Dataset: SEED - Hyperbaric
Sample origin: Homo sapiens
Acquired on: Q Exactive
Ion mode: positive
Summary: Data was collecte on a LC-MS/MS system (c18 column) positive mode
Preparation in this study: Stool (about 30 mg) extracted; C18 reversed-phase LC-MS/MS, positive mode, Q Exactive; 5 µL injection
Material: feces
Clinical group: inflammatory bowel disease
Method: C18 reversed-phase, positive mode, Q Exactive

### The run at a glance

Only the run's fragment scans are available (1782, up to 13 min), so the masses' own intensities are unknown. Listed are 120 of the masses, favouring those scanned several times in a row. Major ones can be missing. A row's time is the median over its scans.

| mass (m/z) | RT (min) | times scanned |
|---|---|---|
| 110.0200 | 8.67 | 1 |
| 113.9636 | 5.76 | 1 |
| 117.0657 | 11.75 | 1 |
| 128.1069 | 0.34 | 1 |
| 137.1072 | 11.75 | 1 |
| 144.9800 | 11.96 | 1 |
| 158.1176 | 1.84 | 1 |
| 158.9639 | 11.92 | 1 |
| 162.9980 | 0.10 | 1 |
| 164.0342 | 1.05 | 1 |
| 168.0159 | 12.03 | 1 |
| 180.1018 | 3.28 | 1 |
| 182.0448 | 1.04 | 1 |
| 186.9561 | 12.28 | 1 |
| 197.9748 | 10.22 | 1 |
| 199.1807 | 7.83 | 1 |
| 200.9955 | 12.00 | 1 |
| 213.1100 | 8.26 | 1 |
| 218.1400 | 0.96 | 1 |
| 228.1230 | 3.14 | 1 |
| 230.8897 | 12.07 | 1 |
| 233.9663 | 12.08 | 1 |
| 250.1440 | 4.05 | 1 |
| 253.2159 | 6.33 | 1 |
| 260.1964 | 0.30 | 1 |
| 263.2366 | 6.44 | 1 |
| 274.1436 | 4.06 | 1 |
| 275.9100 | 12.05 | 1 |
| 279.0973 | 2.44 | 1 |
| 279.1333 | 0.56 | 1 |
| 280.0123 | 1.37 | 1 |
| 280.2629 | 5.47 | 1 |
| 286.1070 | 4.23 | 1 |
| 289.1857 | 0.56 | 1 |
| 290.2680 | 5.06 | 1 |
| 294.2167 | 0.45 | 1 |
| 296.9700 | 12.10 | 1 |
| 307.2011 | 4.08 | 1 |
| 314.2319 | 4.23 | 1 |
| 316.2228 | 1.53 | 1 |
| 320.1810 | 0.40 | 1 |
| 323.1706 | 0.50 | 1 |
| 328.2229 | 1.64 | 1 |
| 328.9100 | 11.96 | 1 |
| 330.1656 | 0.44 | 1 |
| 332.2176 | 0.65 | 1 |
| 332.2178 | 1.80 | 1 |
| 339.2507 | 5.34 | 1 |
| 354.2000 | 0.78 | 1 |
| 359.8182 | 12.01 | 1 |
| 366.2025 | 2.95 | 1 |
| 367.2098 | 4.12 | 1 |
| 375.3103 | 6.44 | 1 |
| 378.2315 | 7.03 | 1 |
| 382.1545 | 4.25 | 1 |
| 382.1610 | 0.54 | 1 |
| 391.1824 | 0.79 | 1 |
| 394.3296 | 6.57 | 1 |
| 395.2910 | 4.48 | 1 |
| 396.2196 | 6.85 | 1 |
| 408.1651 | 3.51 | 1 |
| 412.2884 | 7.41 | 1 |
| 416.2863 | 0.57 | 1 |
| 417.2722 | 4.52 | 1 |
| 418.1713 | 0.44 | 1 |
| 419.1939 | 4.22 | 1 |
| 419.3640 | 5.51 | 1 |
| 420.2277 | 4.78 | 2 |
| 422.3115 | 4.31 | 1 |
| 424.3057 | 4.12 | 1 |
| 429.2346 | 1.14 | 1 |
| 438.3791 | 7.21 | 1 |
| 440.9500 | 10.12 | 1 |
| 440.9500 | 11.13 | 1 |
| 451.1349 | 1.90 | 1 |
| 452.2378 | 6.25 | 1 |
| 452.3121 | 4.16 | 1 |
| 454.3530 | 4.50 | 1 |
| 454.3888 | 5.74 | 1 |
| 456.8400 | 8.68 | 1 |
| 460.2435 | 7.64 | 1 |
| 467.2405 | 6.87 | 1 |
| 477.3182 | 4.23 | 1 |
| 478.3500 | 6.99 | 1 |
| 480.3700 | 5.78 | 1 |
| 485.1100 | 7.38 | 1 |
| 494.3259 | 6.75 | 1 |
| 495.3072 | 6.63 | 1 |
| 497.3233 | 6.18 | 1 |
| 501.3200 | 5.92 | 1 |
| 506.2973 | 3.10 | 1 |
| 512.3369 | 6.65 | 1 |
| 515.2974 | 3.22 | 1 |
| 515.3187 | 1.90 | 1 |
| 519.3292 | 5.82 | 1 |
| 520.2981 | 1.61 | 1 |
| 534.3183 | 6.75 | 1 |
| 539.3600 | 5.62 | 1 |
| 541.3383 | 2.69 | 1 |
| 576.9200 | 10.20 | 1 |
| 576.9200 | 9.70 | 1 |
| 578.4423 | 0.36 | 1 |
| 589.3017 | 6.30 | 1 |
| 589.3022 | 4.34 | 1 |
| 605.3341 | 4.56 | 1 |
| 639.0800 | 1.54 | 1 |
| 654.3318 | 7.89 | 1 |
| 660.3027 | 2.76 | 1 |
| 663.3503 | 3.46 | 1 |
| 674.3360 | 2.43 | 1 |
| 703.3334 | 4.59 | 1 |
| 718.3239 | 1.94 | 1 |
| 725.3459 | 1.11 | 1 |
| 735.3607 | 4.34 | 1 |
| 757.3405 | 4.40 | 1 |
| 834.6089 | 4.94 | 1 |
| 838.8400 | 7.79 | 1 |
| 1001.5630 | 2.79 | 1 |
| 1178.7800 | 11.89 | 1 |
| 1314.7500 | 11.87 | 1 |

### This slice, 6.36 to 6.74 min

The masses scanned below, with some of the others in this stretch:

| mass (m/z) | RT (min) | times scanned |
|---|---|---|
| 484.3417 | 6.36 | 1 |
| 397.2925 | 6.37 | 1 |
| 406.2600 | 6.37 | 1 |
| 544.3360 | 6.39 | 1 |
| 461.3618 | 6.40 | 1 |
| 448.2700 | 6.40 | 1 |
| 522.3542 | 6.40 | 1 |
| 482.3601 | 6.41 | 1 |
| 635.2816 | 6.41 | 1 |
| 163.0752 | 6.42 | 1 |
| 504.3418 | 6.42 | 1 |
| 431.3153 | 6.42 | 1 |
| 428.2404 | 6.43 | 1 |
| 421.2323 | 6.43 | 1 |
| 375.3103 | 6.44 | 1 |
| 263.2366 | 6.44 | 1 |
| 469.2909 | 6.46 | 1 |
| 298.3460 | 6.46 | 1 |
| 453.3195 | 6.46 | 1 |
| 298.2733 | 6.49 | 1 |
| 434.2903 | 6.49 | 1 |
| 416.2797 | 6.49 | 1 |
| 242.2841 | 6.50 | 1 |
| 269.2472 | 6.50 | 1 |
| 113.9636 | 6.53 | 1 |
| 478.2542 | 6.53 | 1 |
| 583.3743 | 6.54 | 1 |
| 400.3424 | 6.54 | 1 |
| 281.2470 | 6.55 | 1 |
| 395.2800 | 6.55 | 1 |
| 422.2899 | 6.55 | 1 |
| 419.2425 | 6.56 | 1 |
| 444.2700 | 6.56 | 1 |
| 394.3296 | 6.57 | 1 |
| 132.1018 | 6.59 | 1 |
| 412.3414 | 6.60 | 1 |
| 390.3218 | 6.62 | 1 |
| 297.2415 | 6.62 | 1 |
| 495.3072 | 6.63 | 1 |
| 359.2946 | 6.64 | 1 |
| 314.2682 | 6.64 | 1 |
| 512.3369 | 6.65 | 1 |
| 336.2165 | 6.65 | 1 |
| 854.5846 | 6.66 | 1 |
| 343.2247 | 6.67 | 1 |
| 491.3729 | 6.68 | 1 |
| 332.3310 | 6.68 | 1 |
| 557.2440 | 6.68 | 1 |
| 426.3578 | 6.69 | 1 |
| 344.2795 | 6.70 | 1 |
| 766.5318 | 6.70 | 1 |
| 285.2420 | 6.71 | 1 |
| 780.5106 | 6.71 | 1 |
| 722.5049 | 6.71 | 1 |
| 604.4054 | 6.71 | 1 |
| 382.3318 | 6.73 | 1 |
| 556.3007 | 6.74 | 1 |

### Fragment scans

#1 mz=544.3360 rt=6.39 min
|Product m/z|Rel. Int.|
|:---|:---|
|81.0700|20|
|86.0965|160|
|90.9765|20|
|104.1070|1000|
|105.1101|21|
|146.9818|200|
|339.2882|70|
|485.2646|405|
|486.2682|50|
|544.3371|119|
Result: Fragments: 485.2646 C23H43NaO7P+, 146.9818 C2H5NaO4P+, 104.1070 C5H14NO+. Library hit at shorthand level: LPC 18:1 | C26H52NO7P | [M+Na]+.

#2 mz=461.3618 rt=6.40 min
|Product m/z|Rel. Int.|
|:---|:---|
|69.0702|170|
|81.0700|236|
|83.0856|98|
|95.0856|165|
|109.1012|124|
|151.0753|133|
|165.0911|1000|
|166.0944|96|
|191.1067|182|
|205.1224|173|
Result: Fragments: 165.0911 C10H13O2+, 81.0700 C6H9+. Likely formula C29H48O4 ([M+H]+, ion C29H49O4+). Confidence 0.88.

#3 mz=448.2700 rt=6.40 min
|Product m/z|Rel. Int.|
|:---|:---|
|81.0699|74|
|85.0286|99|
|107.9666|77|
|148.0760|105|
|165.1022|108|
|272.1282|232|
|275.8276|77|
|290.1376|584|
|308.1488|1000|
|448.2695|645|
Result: Fragments with one fitting formula: 85.0286 C4H5O2+, 81.0699 C6H9+. No formula scored well. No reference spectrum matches.

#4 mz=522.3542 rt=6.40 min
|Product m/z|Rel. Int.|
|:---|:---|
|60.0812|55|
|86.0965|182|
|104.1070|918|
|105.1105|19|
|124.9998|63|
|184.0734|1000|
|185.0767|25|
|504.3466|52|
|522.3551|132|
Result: Appears at about the same time as scan 1, and together they fit one molecule, C26H52NO7P, as [M+Na]+ there and [M+H]+ here. Fragment formulas: 184.0734 C5H15NO4P+, 104.1070 C5H14NO+. Level 3: LPC 18:1 | C26H52NO7P | [M+H]+.

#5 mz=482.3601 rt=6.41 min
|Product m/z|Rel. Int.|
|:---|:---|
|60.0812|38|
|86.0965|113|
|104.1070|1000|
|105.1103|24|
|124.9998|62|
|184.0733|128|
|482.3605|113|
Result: Marker ions: 184.0733 phosphocholine head group, 104.1070 choline, 60.0812 protonated trimethylamine. LPC O-16:0, C24H52NO6P, [M+H]+ (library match).

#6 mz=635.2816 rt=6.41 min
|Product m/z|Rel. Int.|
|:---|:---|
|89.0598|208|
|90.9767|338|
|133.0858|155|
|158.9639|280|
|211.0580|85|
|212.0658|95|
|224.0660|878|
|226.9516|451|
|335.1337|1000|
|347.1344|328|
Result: Fragments with one fitting formula: 89.0598 C4H9O2+. No formula scored well. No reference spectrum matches.

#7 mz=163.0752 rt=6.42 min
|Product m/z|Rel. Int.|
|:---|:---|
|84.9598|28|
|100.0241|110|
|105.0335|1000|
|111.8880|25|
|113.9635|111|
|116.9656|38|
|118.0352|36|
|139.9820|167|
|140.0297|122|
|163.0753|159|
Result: The ion is C10H11O2+. Confidence 0.94.
Structure candidates, most likely first:
  5% 3-hydroxypropyl benzoate, O=C(OCCCO)c1ccccc1 as [M+H-H2O]+
  5% Benzoylacetone, CC(=O)CC(=O)c1ccccc1 as [M+H]+
  4% Allyl benzoate, C=CCOC(=O)c1ccccc1 as [M+H]+
  86% something else

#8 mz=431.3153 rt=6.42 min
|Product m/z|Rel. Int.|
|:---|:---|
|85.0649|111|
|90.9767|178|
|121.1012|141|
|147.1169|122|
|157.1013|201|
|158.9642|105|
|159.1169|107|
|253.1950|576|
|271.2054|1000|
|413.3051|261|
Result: Assigned product ions: 413.3051 C27H41O3+, 271.2054 C19H27O+, 253.1950 C19H25+. The ion is C27H43O4+. Confidence 1.00.

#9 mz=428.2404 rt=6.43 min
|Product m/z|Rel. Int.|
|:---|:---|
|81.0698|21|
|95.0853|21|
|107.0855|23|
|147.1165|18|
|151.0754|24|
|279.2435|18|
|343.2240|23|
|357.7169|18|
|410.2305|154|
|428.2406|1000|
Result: Losses from the precursor: H2O to 410.2305. Likely formula C23H35NO5 ([M+Na]+, ion C23H35NNaO5+). Another ion of the same compound would help confirm this. Confidence 0.76.

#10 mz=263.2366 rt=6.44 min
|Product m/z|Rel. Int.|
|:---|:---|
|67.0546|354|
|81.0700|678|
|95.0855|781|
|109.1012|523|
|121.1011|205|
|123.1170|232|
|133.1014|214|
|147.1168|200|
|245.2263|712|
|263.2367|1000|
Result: Fragment formulas: 245.2263 C18H29+, 95.0855 C7H11+, 81.0700 C6H9+. The ion is C18H31O+. Confidence 1.00.

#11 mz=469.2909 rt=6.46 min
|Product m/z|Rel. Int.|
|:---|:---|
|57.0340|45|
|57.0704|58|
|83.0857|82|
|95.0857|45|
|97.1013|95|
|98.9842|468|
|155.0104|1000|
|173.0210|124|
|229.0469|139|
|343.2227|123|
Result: Assigned product ions: 155.0104 C3H8O5P+, 98.9842 H4O4P+. [M+H]+ of LPG O-16:1, C22H45O8P. Confidence 0.92.

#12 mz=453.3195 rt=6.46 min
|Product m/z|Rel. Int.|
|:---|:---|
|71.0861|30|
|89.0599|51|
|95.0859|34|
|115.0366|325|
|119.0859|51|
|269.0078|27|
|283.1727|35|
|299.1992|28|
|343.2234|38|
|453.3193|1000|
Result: Fragments with one fitting formula: 119.0859 C9H11+, 95.0859 C7H11+, 89.0599 C4H9O2+, 71.0861 C5H11+. No formula scored well. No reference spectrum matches.

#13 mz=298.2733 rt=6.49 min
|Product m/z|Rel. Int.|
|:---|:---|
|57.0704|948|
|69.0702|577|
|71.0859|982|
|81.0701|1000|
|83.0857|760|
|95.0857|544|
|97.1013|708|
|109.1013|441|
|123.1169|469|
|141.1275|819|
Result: Fragments: 141.1275 C9H17O+, 97.1013 C7H13+, 83.0857 C6H11+, 81.0701 C6H9+, 71.0859 C5H11+, 57.0704 C4H9+. The ion is C18H36NO2+. Confidence 1.00.

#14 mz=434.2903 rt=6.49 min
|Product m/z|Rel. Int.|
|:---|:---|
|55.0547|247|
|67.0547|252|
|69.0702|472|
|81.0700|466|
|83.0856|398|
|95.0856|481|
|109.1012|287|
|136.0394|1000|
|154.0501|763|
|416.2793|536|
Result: Assigned product ions: 416.2793 C25H38NO4+, 154.0501 C7H8NO3+, 136.0394 C7H6NO2+. The ion is C25H40NO5+. Confidence 1.00.

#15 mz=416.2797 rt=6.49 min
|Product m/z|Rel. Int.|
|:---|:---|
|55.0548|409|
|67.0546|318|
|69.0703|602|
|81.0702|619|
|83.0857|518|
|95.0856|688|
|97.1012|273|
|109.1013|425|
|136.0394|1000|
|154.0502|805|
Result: Assigned product ions: 154.0502 C7H8NO3+, 136.0394 C7H6NO2+, 95.0856 C7H11+. Likely formula C25H37NO4 ([M+H]+, ion C25H38NO4+). Confidence 0.89.

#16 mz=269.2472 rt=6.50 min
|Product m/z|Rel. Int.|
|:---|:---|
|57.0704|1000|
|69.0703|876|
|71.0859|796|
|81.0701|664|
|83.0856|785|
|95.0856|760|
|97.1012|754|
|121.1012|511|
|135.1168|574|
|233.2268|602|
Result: Fragment formulas: 69.0703 C5H9+, 57.0704 C4H9+. The ion is C17H33O2+. Confidence 1.00.
Structure candidates for C17H34O3 [M+H-H2O]+, most likely first:
  7% methyl 7-hydroxyhexadecanoate, CCCCCCCCCC(O)CCCCCC(=O)OC
  7% methyl 10-hydroxyhexadecanoate, CCCCCCC(O)CCCCCCCCC(=O)OC
  6% methyl 8-hydroxyhexadecanoate, CCCCCCCCC(O)CCCCCCC(=O)OC
  5% methyl 6-hydroxyhexadecanoate, CCCCCCCCCCC(O)CCCCC(=O)OC
  3% methyl 9-hydroxyhexadecanoate, CCCCCCCC(O)CCCCCCCC(=O)OC
  72% something else

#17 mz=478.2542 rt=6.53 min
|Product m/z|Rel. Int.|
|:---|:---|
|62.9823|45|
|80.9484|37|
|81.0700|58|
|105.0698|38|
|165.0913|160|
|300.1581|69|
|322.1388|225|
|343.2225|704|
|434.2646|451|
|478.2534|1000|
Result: Losses from the precursor: CO2 to 434.2646. Fragments with one fitting formula: 105.0698 C8H9+, 81.0700 C6H9+. Candidate ion formulas, none certain: C24H36N3O7+ 0.25. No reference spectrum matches.

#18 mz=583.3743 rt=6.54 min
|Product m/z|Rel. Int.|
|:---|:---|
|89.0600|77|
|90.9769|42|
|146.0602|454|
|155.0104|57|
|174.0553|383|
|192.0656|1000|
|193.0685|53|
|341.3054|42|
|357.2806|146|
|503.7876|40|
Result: Assigned product ions: 357.2806 C24H37O2+, 192.0656 C10H10NO3+, 174.0553 C10H8NO2+, 146.0602 C9H8NO+. Likely formula C34H47NO6 ([M+NH4]+, ion C34H51N2O6+). Confidence 0.81.
Structure candidates for C34H47NO6 [M+NH4]+, most likely first:
  13% CC(CCC(=O)O)C1CCC2C3C(O)CC4CC(OC(=O)CC5C(=O)Nc6ccccc65)CCC4(C)C3CCC12C (in silico)
  7% CC(CCC(=O)O)C1CCC2C3CC(O)C4CC(OC(=O)CC5C(=O)Nc6ccccc65)CCC4(C)C3CCC12C (in silico)
  80% something else

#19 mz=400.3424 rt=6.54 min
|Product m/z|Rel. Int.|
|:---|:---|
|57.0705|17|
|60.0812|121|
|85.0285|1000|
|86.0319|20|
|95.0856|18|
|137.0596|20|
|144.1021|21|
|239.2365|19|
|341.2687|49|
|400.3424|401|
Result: Peaks explained: 341.2687 C20H37O4+, 85.0285 C4H5O2+, 60.0812 C3H10N+. The ion is C23H46NO4+. Confidence 1.00. Class: Fatty Acyls.

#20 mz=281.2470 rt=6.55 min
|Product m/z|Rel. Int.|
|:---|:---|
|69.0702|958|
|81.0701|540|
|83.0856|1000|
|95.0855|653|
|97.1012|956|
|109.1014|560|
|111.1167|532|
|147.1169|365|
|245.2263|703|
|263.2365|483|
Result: Peaks explained: 83.0856 C6H11+, 69.0702 C5H9+. The ion is C18H33O2+. Confidence 1.00.

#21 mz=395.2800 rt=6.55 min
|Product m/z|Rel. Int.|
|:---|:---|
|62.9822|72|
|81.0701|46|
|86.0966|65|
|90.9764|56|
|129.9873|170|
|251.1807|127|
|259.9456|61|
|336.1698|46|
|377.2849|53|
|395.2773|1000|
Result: Fragments with one fitting formula: 86.0966 C5H12N+, 81.0701 C6H9+. No formula scored well. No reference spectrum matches.

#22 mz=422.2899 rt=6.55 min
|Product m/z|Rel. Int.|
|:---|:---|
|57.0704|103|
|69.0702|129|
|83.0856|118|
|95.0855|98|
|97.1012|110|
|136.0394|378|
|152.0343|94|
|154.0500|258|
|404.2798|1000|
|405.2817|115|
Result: Likely formula C24H39NO5 ([M+H]+, ion C24H40NO5+). Confidence 0.99.

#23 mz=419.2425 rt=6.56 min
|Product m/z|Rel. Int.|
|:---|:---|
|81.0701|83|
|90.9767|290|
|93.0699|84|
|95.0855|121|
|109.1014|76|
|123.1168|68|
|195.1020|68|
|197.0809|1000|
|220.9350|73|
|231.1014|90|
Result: Peaks explained: 231.1014 C14H15O3+, 197.0809 C10H13O4+, 95.0855 C7H11+. Likely formula C24H34O6 ([M+H]+, ion C24H35O6+). Confidence 0.70.

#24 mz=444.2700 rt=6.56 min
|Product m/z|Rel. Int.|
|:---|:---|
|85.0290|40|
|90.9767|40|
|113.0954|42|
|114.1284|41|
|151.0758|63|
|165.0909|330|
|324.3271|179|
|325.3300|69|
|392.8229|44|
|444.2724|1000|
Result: Likely formula C24H39NO5 ([M+Na]+, ion C24H39NNaO5+). Another ion of the same compound would help confirm this. Confidence 0.88.

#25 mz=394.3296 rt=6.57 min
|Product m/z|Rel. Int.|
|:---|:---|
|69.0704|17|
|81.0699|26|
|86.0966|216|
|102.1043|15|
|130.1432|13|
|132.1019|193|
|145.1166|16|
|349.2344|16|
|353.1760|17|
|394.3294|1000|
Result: Fragments: 132.1019 C6H14NO2+, 86.0966 C5H12N+, 81.0699 C6H9+, 69.0704 C5H9+. Likely the lipid FA 18:2 amide of leucine (C24H43NO3, [M+H]+). Confidence 0.76.

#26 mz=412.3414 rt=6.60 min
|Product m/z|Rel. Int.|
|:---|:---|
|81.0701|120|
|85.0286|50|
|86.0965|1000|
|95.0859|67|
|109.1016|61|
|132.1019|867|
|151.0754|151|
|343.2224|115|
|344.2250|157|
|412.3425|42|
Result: Assigned product ions: 151.0754 C9H11O2+, 132.1019 C6H14NO2+, 86.0965 C5H12N+, 81.0701 C6H9+. The ion is C24H46NO4+. Confidence 1.00. Class: Carboxylic acids and derivatives.

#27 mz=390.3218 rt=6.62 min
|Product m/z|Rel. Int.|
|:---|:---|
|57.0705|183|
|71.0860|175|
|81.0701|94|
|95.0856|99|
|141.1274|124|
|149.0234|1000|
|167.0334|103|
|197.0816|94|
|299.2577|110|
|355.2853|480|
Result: Losses from the precursor: H2O + NH3 to 355.2853, C3H9NO2 to 299.2577. Assigned product ions: 355.2853 C21H39O4+, 57.0705 C4H9+. Likely formula C21H40O5 ([M+NH4]+, ion C21H44NO5+).

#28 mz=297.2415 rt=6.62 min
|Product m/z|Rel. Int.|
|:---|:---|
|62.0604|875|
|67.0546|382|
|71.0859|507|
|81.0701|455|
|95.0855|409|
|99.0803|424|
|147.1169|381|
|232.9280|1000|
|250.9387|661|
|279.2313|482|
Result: Losses from the precursor: H2O to 279.2313. Fragments: 279.2313 C18H31O2+, 99.0803 C6H11O+, 81.0701 C6H9+, 71.0859 C5H11+. The ion is C18H33O3+. Confidence 0.97.

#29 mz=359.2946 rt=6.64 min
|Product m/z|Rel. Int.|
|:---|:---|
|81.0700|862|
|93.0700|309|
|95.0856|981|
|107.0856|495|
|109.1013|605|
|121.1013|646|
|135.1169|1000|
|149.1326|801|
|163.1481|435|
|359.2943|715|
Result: Peaks explained: 149.1326 C11H17+, 135.1169 C10H15+, 121.1013 C9H13+, 109.1013 C8H13+, 95.0856 C7H11+, 81.0700 C6H9+. [M+H-H2O]+ of Lithocholic acid (C24H40O3); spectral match. CC(CCC(=O)O)C1CCC2C3CCC4CC(O)CCC4(C)C3CCC12C

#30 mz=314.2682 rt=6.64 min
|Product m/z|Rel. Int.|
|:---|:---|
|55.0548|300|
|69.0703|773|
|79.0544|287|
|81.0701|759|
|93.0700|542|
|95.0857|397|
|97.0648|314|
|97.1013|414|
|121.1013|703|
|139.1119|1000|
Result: Assigned ions: 139.1119 C9H15O+, 121.1013 C9H13+, 81.0701 C6H9+, 69.0703 C5H9+. Level 3: related to the [M+H]+ ion of Dibutyl sebacate, CCCCOC(=O)CCCCCCCCC(=O)OCCCC, with +HN -O (-0.9840 Da). (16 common, 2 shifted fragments) So [M+H]+ of C18H35NO3. Likely change: O replaced by NH (such as acid to amide). Treat the relationship as a lead only.

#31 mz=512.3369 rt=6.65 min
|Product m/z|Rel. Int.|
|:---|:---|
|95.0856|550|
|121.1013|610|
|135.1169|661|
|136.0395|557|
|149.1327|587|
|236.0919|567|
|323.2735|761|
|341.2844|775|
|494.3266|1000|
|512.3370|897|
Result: Assigned ions: 494.3266 C31H44NO4+, 341.2844 C24H37O+. The ion is C31H46NO5+. Confidence 0.98.

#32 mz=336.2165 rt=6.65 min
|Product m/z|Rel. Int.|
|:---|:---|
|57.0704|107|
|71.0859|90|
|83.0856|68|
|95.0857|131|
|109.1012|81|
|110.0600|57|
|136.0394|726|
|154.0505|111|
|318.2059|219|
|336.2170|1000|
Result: Losses from the precursor: H2O to 318.2059. Fragments: 318.2059 C19H28NO3+, 136.0394 C7H6NO2+. [M+H]+ of C19H29NO4; a weak lead is 5-(dodecanoylamino)-2-hydroxybenzoic acid, CCCCCCCCCCCC(=O)Nc1ccc(O)c(C(=O)O)c1 or something close to it. Confidence 0.63.

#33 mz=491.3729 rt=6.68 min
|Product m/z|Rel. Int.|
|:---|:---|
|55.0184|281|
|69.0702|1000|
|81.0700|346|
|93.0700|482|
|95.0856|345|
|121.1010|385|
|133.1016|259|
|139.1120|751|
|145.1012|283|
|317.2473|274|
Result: Assigned ions: 139.1120 C9H15O+, 69.0702 C5H9+. The ion is C30H51O5+. Confidence 1.00.

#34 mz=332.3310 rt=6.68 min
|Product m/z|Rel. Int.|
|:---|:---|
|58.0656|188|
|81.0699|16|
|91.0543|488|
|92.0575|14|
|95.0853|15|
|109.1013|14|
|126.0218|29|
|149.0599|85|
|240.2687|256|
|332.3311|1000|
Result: Assigned ions: 240.2687 C16H34N+, 91.0543 C7H7+. The ion is C23H42N+. Confidence 1.00.

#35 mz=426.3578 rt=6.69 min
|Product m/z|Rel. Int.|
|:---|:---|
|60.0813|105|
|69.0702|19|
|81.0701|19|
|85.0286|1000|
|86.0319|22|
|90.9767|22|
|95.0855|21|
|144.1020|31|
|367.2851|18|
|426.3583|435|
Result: Assigned ions: 85.0286 C4H5O2+, 60.0813 C3H10N+. The ion is C25H48NO4+. Confidence 1.00.

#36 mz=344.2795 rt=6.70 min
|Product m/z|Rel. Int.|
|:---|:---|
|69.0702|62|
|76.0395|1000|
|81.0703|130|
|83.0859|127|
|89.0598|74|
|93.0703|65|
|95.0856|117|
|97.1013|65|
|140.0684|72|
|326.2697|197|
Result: Fragments: 326.2697 C19H36NO3+, 97.1013 C7H13+, 95.0856 C7H11+, 83.0859 C6H11+, 81.0703 C6H9+, 76.0395 C2H6NO2+. The ion is C19H38NO4+. Confidence 1.00. Class: Carboxylic acids and derivatives.

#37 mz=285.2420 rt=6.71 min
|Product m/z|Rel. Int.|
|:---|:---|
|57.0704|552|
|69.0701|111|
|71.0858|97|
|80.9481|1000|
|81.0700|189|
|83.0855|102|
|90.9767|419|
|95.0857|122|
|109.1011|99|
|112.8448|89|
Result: Fragment formulas: 95.0857 C7H11+, 81.0700 C6H9+, 57.0704 C4H9+. The ion is C17H33O3+.

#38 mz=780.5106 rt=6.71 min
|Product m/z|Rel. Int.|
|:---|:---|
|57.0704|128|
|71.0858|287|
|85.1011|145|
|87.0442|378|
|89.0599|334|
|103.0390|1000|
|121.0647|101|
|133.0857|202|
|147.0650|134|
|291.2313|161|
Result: Fragments: 103.0390 C4H7O3+, 87.0442 C4H7O2+. Likely formula C39H70O14 ([M+NH4]+, ion C39H74NO14+). Confidence 0.99.
Structure candidates for C39H70O14 [M+NH4]+, most likely first:
  43% CCCCCCCCCc1ccc(OCCOCCOCCOCCOCCOCCOCCOCCOCCOCCOCCOCC(=O)O)cc1
  6% CCC(C)CCC(CC)c1ccc(OCCOCCOCCOCCOCCOCCOCCOCCOCCOCCOCCOCC(=O)O)cc1
  51% something else

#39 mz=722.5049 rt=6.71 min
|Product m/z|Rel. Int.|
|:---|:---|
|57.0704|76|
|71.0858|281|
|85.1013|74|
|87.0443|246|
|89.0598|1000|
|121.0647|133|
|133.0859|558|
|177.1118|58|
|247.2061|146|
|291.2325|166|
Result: Assigned ions: 133.0859 C6H13O3+, 89.0598 C4H9O2+. [M+NH4]+ of C37H68O12; a weak lead is CCCCCCCCCc1ccc(OCCOCCOCCOCCOCCOCCOCCOCCOCCOCCOCCO)cc1 or something close to it. Confidence 0.52. Class: Phenol ethers.
Structure candidates for C37H68O12 [M+NH4]+, most likely first:
  37% CCCCCCCCCc1ccc(OCCOCCOCCOCCOCCOCCOCCOCCOCCOCCOCCO)cc1
  11% CCCCCCC(C)(C)c1ccc(OCCOCCOCCOCCOCCOCCOCCOCCOCCOCCOCCO)cc1
  6% CCC(C)CCC(CC)c1ccc(OCCOCCOCCOCCOCCOCCOCCOCCOCCOCCOCCO)cc1
  46% something else

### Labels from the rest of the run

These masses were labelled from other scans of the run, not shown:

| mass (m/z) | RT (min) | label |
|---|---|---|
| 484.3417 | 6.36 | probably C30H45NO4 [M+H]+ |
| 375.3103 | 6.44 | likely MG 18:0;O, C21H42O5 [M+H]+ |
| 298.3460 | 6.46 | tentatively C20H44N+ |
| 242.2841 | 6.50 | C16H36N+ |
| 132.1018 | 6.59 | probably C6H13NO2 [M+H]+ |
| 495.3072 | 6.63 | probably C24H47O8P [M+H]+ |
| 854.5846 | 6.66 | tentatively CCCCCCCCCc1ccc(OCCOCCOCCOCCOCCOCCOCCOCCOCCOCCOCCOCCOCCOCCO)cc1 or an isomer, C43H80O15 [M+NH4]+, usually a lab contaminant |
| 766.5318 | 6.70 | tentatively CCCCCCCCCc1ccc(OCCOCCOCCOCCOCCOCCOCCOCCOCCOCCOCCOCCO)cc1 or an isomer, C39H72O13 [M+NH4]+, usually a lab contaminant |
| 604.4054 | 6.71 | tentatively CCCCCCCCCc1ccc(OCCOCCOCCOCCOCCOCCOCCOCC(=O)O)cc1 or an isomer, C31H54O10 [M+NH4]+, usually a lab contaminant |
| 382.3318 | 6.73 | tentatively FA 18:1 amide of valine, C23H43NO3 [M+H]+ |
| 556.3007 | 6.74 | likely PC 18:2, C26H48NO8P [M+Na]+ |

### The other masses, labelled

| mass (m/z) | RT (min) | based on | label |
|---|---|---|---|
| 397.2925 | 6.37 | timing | probably [M+Na]+ of the molecule that gives 375.3103 (likely MG 18:0;O) |
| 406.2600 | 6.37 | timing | probably [M+H]+ of the molecule that gives 428.2404 (C23H35NO5) |
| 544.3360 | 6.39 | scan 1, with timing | probably [M+Na]+ of the molecule that gives 522.3542 (LPC 18:1) |
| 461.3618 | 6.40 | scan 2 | probably C29H48O4 [M+H]+ |
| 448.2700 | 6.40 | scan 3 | not assigned |
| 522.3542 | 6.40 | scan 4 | LPC 18:1, C26H52NO7P [M+H]+ |
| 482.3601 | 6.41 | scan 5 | putatively LPC O-16:0, C24H52NO6P [M+H]+ |
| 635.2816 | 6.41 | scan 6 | not assigned |
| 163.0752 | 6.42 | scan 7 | C10H11O2+ |
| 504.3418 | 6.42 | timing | probably [M+Na]+ of the molecule that gives 482.3601 (putatively LPC O-16:0) |
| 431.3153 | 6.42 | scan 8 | C27H43O4+ |
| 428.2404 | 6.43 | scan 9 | probably C23H35NO5 [M+Na]+ |
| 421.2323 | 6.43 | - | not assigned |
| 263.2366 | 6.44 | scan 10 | C18H31O+ |
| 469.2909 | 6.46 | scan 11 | LPG O-16:1, C22H45O8P [M+H]+ |
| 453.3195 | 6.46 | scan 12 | not assigned |
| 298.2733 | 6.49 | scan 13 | C18H36NO2+ |
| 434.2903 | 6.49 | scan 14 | C25H40NO5+ |
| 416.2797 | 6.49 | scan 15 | probably C25H37NO4 [M+H]+ |
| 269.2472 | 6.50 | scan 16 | C17H33O2+ |
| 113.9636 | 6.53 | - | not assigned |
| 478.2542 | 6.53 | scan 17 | not assigned |
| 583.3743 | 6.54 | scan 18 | probably C34H47NO6 [M+NH4]+ |
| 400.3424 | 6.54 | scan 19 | C23H46NO4+ |
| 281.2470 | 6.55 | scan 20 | C18H33O2+ |
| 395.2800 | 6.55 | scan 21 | not assigned |
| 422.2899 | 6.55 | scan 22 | probably C24H39NO5 [M+H]+ |
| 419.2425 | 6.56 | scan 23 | probably C24H34O6 [M+H]+ |
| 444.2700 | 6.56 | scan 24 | probably C24H39NO5 [M+Na]+ |
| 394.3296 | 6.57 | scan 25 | likely FA 18:2 amide of leucine, C24H43NO3 [M+H]+ |
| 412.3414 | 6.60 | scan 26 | C24H46NO4+ |
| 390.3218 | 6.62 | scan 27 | probably C21H40O5 [M+NH4]+ |
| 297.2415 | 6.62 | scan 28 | C18H33O3+ |
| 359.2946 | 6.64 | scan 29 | putatively Lithocholic acid, C24H40O3 [M+H-H2O]+ |
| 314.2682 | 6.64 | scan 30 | probably C18H35NO3 [M+H]+ |
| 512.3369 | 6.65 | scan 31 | C31H46NO5+ |
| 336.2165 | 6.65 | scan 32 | tentatively 5-(dodecanoylamino)-2-hydroxybenzoic acid or an isomer, C19H29NO4 [M+H]+ |
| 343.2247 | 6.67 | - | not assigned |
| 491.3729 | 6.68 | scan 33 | C30H51O5+ |
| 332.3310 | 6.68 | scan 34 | C23H42N+ |
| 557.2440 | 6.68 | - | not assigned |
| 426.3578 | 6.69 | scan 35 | C25H48NO4+ |
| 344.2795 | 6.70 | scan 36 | C19H38NO4+ |
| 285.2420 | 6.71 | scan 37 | probably C17H33O3+ |
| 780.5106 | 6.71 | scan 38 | probably C39H70O14 [M+NH4]+ |
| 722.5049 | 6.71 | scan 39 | tentatively CCCCCCCCCc1ccc(OCCOCCOCCOCCOCCOCCOCCOCCOCCOCCOCCO)cc1 or an isomer, C37H68O12 [M+NH4]+, usually a lab contaminant |

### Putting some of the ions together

- At 6.40 min, 2 masses probably come from one molecule, LPC 18:1 (C26H52NO7P): 522.3542 [M+H]+ and 544.3360 [M+Na]+.
- At 6.41 min, 2 masses probably come from one molecule, putatively LPC O-16:0 (C24H52NO6P): 482.3601 [M+H]+ and 504.3418 [M+Na]+.
- At 6.43 min, 2 masses probably come from one molecule, C23H35NO5: 428.2404 [M+Na]+ and 406.2600 [M+H]+.
- At 6.44 min, 2 masses probably come from one molecule, likely MG 18:0;O (C21H42O5): 375.3103 [M+H]+ and 397.2925 [M+Na]+.